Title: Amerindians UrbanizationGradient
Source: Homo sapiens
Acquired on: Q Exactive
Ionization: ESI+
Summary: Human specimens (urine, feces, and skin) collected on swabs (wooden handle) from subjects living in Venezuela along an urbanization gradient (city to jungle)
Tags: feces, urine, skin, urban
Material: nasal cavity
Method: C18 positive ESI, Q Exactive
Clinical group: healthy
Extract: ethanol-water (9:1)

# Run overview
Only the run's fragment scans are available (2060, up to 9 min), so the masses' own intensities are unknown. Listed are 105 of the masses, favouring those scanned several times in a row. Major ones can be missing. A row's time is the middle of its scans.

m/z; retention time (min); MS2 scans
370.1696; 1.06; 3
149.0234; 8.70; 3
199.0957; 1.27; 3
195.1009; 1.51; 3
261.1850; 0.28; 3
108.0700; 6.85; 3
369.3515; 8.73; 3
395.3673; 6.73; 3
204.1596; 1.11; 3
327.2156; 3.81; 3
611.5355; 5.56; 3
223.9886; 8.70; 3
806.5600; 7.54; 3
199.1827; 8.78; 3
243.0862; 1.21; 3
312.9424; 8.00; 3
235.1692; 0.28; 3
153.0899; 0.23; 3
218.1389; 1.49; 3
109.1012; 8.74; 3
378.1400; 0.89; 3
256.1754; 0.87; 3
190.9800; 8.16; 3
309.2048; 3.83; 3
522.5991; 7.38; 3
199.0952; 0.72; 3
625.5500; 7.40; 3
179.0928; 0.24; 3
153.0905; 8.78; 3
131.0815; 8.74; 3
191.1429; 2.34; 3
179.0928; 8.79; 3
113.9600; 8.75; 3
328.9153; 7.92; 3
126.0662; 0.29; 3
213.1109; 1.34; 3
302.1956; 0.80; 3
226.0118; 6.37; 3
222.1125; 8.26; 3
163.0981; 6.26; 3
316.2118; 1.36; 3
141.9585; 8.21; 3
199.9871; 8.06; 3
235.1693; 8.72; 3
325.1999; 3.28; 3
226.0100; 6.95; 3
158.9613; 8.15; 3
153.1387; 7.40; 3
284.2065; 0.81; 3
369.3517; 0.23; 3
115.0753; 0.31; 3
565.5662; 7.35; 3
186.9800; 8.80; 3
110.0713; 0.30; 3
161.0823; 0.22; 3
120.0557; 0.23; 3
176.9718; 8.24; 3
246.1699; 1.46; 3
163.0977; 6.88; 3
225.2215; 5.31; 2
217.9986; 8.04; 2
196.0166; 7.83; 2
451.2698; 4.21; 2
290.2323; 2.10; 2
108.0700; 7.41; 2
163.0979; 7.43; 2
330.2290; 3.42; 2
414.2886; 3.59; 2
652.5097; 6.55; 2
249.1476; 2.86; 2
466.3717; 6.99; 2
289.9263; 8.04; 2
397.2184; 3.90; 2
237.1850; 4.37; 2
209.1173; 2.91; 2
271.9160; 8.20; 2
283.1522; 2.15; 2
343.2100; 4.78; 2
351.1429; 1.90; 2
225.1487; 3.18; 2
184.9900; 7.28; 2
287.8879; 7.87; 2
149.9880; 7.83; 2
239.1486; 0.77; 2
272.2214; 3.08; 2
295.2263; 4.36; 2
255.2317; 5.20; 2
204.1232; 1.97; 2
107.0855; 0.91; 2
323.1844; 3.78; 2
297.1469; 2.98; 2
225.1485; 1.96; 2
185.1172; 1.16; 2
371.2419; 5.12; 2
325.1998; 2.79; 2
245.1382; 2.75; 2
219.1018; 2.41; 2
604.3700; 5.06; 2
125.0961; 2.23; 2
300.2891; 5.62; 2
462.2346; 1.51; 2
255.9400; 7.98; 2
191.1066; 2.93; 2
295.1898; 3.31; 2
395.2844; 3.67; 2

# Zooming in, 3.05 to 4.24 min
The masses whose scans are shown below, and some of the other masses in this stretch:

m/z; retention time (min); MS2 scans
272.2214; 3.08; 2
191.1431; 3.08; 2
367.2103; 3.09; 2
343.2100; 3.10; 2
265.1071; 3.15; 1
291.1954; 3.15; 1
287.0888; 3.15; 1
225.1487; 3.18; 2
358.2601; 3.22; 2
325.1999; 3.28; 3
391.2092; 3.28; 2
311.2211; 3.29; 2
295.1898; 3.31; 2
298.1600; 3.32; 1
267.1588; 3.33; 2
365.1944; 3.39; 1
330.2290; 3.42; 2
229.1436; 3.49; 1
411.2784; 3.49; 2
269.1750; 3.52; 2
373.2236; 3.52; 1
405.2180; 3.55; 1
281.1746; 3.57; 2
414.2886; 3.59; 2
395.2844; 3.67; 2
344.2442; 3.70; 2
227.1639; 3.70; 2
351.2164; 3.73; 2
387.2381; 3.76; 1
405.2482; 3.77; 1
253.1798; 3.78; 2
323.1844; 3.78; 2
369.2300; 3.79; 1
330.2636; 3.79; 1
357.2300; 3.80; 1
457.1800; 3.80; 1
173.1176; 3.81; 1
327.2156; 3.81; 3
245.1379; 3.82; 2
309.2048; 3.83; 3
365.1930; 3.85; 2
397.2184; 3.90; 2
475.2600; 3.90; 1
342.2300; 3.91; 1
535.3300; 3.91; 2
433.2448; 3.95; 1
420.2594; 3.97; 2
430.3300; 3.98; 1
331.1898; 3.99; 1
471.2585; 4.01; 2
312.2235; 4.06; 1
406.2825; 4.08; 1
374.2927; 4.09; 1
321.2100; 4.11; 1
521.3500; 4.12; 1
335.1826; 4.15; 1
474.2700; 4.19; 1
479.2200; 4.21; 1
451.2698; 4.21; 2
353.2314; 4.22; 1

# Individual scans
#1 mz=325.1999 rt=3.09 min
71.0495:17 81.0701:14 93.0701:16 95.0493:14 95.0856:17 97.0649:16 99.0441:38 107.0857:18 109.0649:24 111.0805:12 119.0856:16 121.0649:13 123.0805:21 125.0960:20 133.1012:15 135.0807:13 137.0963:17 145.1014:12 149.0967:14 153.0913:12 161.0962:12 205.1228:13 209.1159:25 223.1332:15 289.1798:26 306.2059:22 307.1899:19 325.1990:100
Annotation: Tentative composition C18H29O5+. Estimated probability 0.88.
Annotated peaks:
  325.1990 precursor
  307.1899 C18H27O4+
  289.1798 C18H25O3+
  223.1332 C13H19O3+
  205.1228 C13H17O2+
  161.0962 C11H13O+
  153.0913 C9H13O2+
  149.0967 C10H13O+
  145.1014 C11H13+
  137.0963 C9H13O+
  135.0807 C9H11O+
  121.0649 C8H9O+
  119.0856 C9H11+
  111.0805 C7H11O+
  109.0649 C7H9O+
  107.0857 C8H11+
  99.0441 C5H7O2+
  97.0649 C6H9O+
  95.0856 C7H11+
  95.0493 C6H7O+
  93.0701 C7H9+
  81.0701 C6H9+
  71.0495 C4H7O+

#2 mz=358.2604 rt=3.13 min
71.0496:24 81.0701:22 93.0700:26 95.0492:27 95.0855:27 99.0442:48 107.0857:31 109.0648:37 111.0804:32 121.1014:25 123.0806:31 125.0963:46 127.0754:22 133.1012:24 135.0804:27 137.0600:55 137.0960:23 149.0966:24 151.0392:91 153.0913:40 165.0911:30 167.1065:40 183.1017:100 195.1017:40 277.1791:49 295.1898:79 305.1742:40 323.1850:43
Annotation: Ion C19H36NO5+, likely [M+NH4]+ of C19H32O5; structure open. Estimated probability 0.81.
Annotated peaks:
  295.1898 C17H27O4+
  277.1791 C17H25O3+
  195.1017 C11H15O3+
  183.1017 C10H15O3+
  167.1065 C10H15O2+
  165.0911 C10H13O2+
  153.0913 C9H13O2+
  151.0392 C8H7O3+
  149.0966 C10H13O+
  137.0960 C9H13O+
  137.0600 C8H9O2+
  135.0804 C9H11O+
  127.0754 C7H11O2+
  111.0804 C7H11O+
  109.0648 C7H9O+
  107.0857 C8H11+
  99.0442 C5H7O2+
  95.0855 C7H11+
  95.0492 C6H7O+
  93.0700 C7H9+
  81.0701 C6H9+
  71.0496 C4H7O+

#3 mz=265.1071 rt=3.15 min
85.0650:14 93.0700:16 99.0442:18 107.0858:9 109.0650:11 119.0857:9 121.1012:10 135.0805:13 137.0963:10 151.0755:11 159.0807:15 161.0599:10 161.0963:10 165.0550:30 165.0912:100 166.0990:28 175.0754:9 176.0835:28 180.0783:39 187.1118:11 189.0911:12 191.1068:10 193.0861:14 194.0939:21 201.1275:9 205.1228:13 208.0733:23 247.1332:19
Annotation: Ion C14H17O5+, likely [M+H]+ of C14H16O5; structure open. Estimated probability 0.77.
Annotated peaks:
  208.0733 C11H12O4+•
  194.0939 C11H14O3+•
  193.0861 C11H13O3+
  191.1068 C12H15O2+
  189.0911 C12H13O2+
  187.1118 C13H15O+
  180.0783 C10H12O3+•
  176.0835 C11H12O2+•
  175.0754 C11H11O2+
  166.0990 C10H14O2+•
  165.0912 C10H13O2+
  165.0550 C9H9O3+
  161.0963 C11H13O+
  161.0599 C10H9O2+
  159.0807 C11H11O+
  151.0755 C9H11O2+
  137.0963 C9H13O+
  135.0805 C9H11O+
  119.0857 C9H11+
  109.0650 C7H9O+
  107.0858 C8H11+
  99.0442 C5H7O2+
  93.0700 C7H9+
  85.0650 C5H9O+

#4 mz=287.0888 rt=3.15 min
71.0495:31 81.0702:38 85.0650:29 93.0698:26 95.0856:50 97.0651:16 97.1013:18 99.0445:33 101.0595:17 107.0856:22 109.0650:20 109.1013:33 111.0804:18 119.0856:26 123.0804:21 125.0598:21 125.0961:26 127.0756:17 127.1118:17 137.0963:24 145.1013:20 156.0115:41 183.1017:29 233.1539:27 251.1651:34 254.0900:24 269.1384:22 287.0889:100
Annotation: Appears at about the same time as scan 3, and the two masses fit one molecule, C14H16O5, as [M+H]+ there and [M+Na]+ here. That would make the ion C14H16NaO5+.
Annotated peaks:
  287.0889 precursor
  183.1017 C10H15O3+
  145.1013 C11H13+
  137.0963 C9H13O+
  127.0756 C7H11O2+
  125.0598 C7H9O2+
  119.0856 C9H11+
  111.0804 C7H11O+
  109.1013 C8H13+
  109.0650 C7H9O+
  107.0856 C8H11+
  101.0595 C5H9O2+
  99.0445 C5H7O2+
  97.1013 C7H13+
  97.0651 C6H9O+
  95.0856 C7H11+
  93.0698 C7H9+
  85.0650 C5H9O+
  81.0702 C6H9+
  71.0495 C4H7O+

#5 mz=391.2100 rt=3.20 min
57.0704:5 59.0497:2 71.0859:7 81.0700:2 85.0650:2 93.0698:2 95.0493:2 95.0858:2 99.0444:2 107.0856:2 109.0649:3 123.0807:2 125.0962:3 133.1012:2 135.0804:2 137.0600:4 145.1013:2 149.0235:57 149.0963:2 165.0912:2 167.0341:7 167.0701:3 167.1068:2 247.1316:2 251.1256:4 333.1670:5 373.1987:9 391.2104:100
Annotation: Tentative composition C20H32NaO6+. Estimated probability 0.67.
Annotated peaks:
  391.2104 precursor
  373.1987 C20H30NaO5+
  333.1670 C17H26NaO5+
  251.1256 C12H20NaO4+
  167.0701 C9H11O3+
  167.0341 C8H7O4+
  149.0235 C8H5O3+
  137.0600 C8H9O2+
  109.0649 C7H9O+
  107.0856 C8H11+
  99.0444 C5H7O2+
  71.0859 C5H11+
  57.0704 C4H9+

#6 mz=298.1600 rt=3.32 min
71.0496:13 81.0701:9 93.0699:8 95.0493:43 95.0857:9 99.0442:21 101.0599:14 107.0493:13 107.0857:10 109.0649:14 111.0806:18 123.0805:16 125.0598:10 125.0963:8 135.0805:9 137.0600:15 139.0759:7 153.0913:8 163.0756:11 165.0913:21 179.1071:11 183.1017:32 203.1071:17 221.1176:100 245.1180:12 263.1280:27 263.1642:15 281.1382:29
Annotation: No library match. Formula: undetermined. Fragments with one fitting formula: 107.0857 C8H11+, 95.0857 C7H11+, 93.0699 C7H9+, 81.0701 C6H9+, 71.0496 C4H7O+.

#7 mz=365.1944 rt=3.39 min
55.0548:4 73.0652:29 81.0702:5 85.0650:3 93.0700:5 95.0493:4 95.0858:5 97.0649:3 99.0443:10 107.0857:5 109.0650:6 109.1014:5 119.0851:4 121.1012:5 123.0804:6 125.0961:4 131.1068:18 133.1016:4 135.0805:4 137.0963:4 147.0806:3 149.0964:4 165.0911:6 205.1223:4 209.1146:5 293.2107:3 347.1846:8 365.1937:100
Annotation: Tentative composition C20H29O6+. A better scan would help confirm this. Estimated probability 0.80.
Annotated peaks:
  365.1937 precursor
  347.1846 C20H27O5+
  293.2107 C18H29O3+
  205.1223 C13H17O2+
  165.0911 C10H13O2+
  149.0964 C10H13O+
  147.0806 C10H11O+
  137.0963 C9H13O+
  135.0805 C9H11O+
  131.1068 C7H15O2+
  119.0851 C9H11+
  109.1014 C8H13+
  109.0650 C7H9O+
  107.0857 C8H11+
  99.0443 C5H7O2+
  97.0649 C6H9O+
  95.0858 C7H11+
  95.0493 C6H7O+
  93.0700 C7H9+
  85.0650 C5H9O+
  81.0702 C6H9+
  73.0652 C4H9O+
  55.0548 C4H7+

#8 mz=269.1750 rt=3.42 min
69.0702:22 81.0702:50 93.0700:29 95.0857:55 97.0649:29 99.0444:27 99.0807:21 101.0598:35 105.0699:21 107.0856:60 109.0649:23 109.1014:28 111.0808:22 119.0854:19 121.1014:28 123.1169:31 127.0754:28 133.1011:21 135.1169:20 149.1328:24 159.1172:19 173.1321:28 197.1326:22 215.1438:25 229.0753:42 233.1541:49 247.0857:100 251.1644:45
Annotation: Ion formula C15H25O4+; adduct and structure open. Estimated probability 1.00.
Annotated peaks:
  251.1644 C15H23O3+
  233.1541 C15H21O2+
  215.1438 C15H19O+
  197.1326 C15H17+
  173.1321 C13H17+
  159.1172 C12H15+
  149.1328 C11H17+
  135.1169 C10H15+
  127.0754 C7H11O2+
  123.1169 C9H15+
  119.0854 C9H11+
  111.0808 C7H11O+
  109.1014 C8H13+
  109.0649 C7H9O+
  107.0856 C8H11+
  105.0699 C8H9+
  101.0598 C5H9O2+
  99.0807 C6H11O+
  99.0444 C5H7O2+
  97.0649 C6H9O+
  95.0857 C7H11+
  93.0700 C7H9+
  81.0702 C6H9+
  69.0702 C5H9+

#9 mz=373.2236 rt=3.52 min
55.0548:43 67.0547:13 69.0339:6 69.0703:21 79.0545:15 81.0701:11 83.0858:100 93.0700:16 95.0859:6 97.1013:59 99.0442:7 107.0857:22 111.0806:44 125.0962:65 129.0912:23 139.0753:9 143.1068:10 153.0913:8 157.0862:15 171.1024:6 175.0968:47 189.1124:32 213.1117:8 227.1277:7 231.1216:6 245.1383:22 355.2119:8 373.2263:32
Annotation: Tentative composition C19H33O7+. Estimated probability 0.88.
Annotated peaks:
  373.2263 precursor
  355.2119 C19H31O6+
  245.1383 C12H21O5+
  231.1216 C11H19O5+
  227.1277 C12H19O4+
  213.1117 C11H17O4+
  189.1124 C9H17O4+
  175.0968 C8H15O4+
  171.1024 C9H15O3+
  157.0862 C8H13O3+
  153.0913 C9H13O2+
  143.1068 C8H15O2+
  139.0753 C8H11O2+
  129.0912 C7H13O2+
  111.0806 C7H11O+
  107.0857 C8H11+
  99.0442 C5H7O2+
  97.1013 C7H13+
  95.0859 C7H11+
  93.0700 C7H9+
  83.0858 C6H11+
  81.0701 C6H9+
  79.0545 C6H7+
  69.0703 C5H9+
  69.0339 C4H5O+
  67.0547 C5H7+
  55.0548 C4H7+

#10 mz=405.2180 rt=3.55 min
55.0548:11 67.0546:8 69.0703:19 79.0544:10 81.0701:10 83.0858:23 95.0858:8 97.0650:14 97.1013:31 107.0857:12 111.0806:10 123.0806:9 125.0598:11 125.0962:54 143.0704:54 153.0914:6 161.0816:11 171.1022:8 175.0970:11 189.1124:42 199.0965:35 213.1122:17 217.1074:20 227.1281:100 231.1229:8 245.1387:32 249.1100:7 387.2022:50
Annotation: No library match. Formula: undetermined. Fragments with one fitting formula: 171.1022 C9H15O3+, 107.0857 C8H11+, 97.1013 C7H13+, 95.0858 C7H11+, 83.0858 C6H11+, 81.0701 C6H9+, 79.0544 C6H7+, 69.0703 C5H9+, 67.0546 C5H7+, 55.0548 C4H7+.

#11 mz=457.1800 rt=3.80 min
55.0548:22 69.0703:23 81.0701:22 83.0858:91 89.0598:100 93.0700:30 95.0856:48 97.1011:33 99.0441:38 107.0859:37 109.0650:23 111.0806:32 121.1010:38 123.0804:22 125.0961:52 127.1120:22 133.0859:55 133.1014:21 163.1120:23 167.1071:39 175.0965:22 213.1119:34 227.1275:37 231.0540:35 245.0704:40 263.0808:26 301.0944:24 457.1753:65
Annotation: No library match. Ranked ion formulas (unconfirmed): C24H29N2O5S+, score 0.09. Fragments with one fitting formula: 107.0859 C8H11+, 97.1011 C7H13+, 95.0856 C7H11+, 93.0700 C7H9+, 89.0598 C4H9O2+, 83.0858 C6H11+, 81.0701 C6H9+, 69.0703 C5H9+, 55.0548 C4H7+. Often a marker: 89.0598 (polyethylene glycol unit); isomers are possible.

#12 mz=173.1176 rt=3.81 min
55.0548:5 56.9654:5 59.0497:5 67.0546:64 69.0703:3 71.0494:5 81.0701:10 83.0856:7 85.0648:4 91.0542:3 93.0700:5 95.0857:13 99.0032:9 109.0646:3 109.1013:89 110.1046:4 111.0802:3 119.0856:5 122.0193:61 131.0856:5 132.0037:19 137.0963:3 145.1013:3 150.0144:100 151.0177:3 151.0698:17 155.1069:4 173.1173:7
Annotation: Ion C9H17O3+, likely [M+H]+ of C9H16O3; structure open. Much of the strong signal is not assigned to this ion.

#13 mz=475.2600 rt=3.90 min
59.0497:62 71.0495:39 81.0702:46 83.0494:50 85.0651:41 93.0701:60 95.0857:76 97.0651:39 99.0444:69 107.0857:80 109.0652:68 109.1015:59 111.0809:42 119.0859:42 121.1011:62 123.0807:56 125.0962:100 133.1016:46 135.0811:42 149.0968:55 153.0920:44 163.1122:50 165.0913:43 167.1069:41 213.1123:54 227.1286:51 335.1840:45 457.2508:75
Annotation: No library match. Ranked ion formulas (unconfirmed): C27H40O5P+, score 0.50; C29H35N2O4+, score 0.32. Losses from the precursor: H2O to 457.2508. Fragments with one fitting formula: 163.1122 C11H15O+, 153.0920 C9H13O2+, 149.0968 C10H13O+, 135.0811 C9H11O+, 119.0859 C9H11+, 111.0809 C7H11O+, 109.1015 C8H13+, 109.0652 C7H9O+, 107.0857 C8H11+, 99.0444 C5H7O2+, 97.0651 C6H9O+, 95.0857 C7H11+, 93.0701 C7H9+, 85.0651 C5H9O+, 83.0494 C5H7O+, 81.0702 C6H9+, 71.0495 C4H7O+, 59.0497 C3H7O+.

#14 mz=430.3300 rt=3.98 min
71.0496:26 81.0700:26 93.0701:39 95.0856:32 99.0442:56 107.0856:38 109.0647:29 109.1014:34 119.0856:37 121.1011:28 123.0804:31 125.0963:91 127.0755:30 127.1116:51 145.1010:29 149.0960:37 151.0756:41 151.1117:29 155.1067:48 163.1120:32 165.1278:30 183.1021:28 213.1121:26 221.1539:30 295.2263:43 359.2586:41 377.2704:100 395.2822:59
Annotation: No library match. Ranked ion formulas (unconfirmed): C27H44NO3+, score 0.58. The first would be C27H43NO3 as [M+H]+. Under C27H44NO3+: assigned ions: 359.2586 C23H35O3+, 295.2263 C18H31O3+, 221.1539 C14H21O2+, 183.1021 C10H15O3+, 165.1278 C11H17O+, 163.1120 C11H15O+, 155.1067 C9H15O2+, 151.1117 C10H15O+, 151.0756 C9H11O2+, 149.0960 C10H13O+, 145.1010 C11H13+, 127.1116 C8H15O+, 127.0755 C7H11O2+, 119.0856 C9H11+, 109.1014 C8H13+, 109.0647 C7H9O+, 107.0856 C8H11+, 99.0442 C5H7O2+, 95.0856 C7H11+, 93.0701 C7H9+, 81.0700 C6H9+, 71.0496 C4H7O+.

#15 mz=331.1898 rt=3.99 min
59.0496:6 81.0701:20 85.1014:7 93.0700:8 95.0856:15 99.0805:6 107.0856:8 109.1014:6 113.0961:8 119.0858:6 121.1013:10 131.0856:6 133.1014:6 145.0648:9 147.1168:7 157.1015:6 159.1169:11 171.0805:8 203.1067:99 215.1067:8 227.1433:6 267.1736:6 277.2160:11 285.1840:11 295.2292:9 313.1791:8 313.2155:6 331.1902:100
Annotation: Tentatively 15-Hydroxy-7-oxodehydroabietic acid, CC(C)(O)c1ccc2c(c1)C(=O)CC1C(C)(C(=O)O)CCCC21C (C20H26O4, [M+H]+). Estimated probability 0.57. Class: Prenol lipids.
Annotated peaks:
  331.1902 precursor
  313.1791 C20H25O3+
  285.1840 C19H25O2+
  267.1736 C19H23O+
  227.1433 C16H19O+
  215.1067 C14H15O2+
  203.1067 C13H15O2+
  171.0805 C12H11O+
  159.1169 C12H15+
  157.1015 C12H13+
  147.1168 C11H15+
  145.0648 C10H9O+
  131.0856 C10H11+
  119.0858 C9H11+
  113.0961 C7H13O+
  109.1014 C8H13+
  107.0856 C8H11+
  99.0805 C6H11O+
  95.0856 C7H11+
  93.0700 C7H9+
  85.1014 C6H13+
  81.0701 C6H9+
  59.0496 C3H7O+
Structure candidates for C20H26O4 [M+H]+, most likely first:
  15-Hydroxy-7-oxodehydroabietic acid, CC(C)(O)c1ccc2c(c1)C(=O)CC1C(C)(C(=O)O)CCCC21C 0.57
  other 0.43

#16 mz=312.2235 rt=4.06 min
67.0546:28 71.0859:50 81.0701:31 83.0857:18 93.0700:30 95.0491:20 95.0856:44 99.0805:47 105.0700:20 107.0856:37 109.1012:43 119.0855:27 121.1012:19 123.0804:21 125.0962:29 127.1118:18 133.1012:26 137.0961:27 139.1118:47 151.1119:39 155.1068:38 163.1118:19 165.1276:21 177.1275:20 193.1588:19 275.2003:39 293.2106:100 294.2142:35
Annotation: Tentative composition C18H31O4+. What was isolated is the M+1 isotope of that ion. Estimated probability 0.58.

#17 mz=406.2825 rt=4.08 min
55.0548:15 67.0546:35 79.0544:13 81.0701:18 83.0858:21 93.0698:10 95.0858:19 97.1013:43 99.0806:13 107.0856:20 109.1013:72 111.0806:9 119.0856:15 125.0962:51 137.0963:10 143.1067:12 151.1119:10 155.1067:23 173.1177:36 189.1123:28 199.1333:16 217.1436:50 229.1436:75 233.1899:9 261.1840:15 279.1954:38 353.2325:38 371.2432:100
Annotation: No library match. Formula: undetermined. Fragments with one fitting formula: 119.0856 C9H11+, 109.1013 C8H13+, 107.0856 C8H11+, 97.1013 C7H13+, 95.0858 C7H11+, 93.0698 C7H9+, 83.0858 C6H11+, 81.0701 C6H9+, 79.0544 C6H7+, 67.0546 C5H7+, 55.0548 C4H7+.

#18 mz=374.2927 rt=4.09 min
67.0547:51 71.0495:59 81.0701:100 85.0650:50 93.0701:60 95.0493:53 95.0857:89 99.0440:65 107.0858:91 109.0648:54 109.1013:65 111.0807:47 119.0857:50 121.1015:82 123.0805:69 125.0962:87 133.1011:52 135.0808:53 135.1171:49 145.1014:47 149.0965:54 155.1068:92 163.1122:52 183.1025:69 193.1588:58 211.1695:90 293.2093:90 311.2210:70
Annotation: Tentative composition C20H40NO5+. A better scan would help confirm this. Estimated probability 0.66.
Annotated peaks:
  311.2210 C18H31O4+
  211.1695 C13H23O2+
  193.1588 C13H21O+
  183.1025 C10H15O3+
  163.1122 C11H15O+
  155.1068 C9H15O2+
  149.0965 C10H13O+
  145.1014 C11H13+
  135.1171 C10H15+
  135.0808 C9H11O+
  119.0857 C9H11+
  111.0807 C7H11O+
  109.1013 C8H13+
  109.0648 C7H9O+
  107.0858 C8H11+
  99.0440 C5H7O2+
  95.0857 C7H11+
  95.0493 C6H7O+
  93.0701 C7H9+
  85.0650 C5H9O+
  81.0701 C6H9+
  71.0495 C4H7O+
  67.0547 C5H7+

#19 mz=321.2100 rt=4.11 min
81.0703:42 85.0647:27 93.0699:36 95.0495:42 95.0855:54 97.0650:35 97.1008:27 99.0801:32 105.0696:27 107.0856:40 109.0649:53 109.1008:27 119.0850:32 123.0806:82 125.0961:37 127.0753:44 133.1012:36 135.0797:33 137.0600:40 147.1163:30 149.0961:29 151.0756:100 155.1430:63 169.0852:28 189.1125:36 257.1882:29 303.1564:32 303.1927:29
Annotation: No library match. Ranked ion formulas (unconfirmed): C16H33O4S+, score 0.61. The first would be C16H32O4S as [M+H]+. Under C16H33O4S+: peaks explained: 189.1125 C9H17O4+, 169.0852 C9H13O3+, 155.1430 C10H19O+, 151.0756 C9H11O2+, 149.0961 C10H13O+, 147.1163 C11H15+, 137.0600 C8H9O2+, 135.0797 C9H11O+, 127.0753 C7H11O2+, 119.0850 C9H11+, 109.1008 C8H13+, 109.0649 C7H9O+, 107.0856 C8H11+, 105.0696 C8H9+, 99.0801 C6H11O+, 97.1008 C7H13+, 97.0650 C6H9O+, 95.0855 C7H11+, 95.0495 C6H7O+, 93.0699 C7H9+, 85.0647 C5H9O+, 81.0703 C6H9+.

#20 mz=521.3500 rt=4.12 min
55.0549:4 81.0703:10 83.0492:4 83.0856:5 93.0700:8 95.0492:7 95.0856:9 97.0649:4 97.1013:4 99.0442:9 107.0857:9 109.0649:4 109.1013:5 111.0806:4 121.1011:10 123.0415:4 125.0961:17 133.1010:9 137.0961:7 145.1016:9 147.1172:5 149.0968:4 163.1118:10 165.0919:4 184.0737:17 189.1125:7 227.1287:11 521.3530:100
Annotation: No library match. Ranked ion formulas (unconfirmed): C30H49O7+, score 0.19. Fragments with one fitting formula: 165.0919 C10H13O2+, 149.0968 C10H13O+, 147.1172 C11H15+, 145.1016 C11H13+, 109.1013 C8H13+, 107.0857 C8H11+, 97.1013 C7H13+, 95.0856 C7H11+, 93.0700 C7H9+, 83.0856 C6H11+, 81.0703 C6H9+, 55.0549 C4H7+.

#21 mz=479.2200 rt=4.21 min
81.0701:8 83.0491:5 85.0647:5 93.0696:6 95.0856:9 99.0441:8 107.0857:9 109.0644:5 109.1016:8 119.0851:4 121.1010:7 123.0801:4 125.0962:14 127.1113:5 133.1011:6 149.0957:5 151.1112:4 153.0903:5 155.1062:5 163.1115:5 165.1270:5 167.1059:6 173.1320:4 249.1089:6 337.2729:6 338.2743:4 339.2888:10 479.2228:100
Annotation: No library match. Formula: undetermined. Fragments with one fitting formula: 173.1320 C13H17+, 119.0851 C9H11+, 109.1016 C8H13+, 107.0857 C8H11+, 95.0856 C7H11+, 93.0696 C7H9+, 81.0701 C6H9+.

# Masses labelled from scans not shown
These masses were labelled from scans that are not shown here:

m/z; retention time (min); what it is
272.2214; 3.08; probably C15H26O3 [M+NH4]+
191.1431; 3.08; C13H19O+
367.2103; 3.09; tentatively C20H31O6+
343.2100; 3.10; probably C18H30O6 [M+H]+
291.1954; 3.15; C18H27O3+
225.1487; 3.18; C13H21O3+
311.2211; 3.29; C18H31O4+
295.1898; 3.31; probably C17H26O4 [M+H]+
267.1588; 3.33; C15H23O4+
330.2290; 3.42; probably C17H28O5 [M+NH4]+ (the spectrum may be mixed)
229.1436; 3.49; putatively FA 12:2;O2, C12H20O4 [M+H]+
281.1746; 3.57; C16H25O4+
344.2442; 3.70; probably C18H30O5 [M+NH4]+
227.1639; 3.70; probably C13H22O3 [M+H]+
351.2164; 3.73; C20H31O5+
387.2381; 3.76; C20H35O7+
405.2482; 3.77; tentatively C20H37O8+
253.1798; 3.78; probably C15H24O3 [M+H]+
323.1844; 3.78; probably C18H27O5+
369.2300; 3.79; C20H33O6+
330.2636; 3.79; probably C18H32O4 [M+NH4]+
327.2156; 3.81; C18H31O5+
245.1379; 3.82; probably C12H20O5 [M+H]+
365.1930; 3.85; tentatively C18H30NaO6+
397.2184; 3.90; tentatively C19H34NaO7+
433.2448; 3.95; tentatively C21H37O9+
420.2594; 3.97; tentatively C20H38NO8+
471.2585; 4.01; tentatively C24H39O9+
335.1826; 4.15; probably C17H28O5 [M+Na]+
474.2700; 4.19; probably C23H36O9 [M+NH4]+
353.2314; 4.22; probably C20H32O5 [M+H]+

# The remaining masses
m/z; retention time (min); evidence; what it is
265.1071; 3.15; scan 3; probably C14H16O5 [M+H]+
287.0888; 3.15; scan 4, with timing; probably [M+Na]+ of the molecule that gives 265.1071 (C14H16O5)
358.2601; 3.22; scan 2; probably C19H32O5 [M+NH4]+
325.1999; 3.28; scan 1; tentatively C18H29O5+
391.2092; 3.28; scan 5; tentatively C20H32NaO6+
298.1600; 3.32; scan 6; unknown
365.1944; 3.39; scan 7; tentatively C20H29O6+
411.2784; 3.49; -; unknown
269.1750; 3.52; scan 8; C15H25O4+
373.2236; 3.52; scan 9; tentatively C19H33O7+
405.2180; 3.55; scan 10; unknown
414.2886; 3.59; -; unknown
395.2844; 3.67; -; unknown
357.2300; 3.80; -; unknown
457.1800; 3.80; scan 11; unknown
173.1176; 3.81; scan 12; probably C9H16O3 [M+H]+ (the spectrum may be mixed)
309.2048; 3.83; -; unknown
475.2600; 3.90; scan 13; unknown
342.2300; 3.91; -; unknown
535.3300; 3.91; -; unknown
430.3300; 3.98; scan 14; unknown
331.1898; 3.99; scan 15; tentatively 15-Hydroxy-7-oxodehydroabietic acid, C20H26O4 [M+H]+
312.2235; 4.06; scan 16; perhaps an isotope peak of C18H31O4+
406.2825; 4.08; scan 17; unknown
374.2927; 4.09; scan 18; tentatively C20H40NO5+
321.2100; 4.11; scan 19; unknown
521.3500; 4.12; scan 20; unknown
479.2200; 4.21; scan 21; unknown
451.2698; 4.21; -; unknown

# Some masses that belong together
- At 3.15 min, 2 masses probably come from one molecule, C14H16O5: 265.1071 [M+H]+ and 287.0888 [M+Na]+.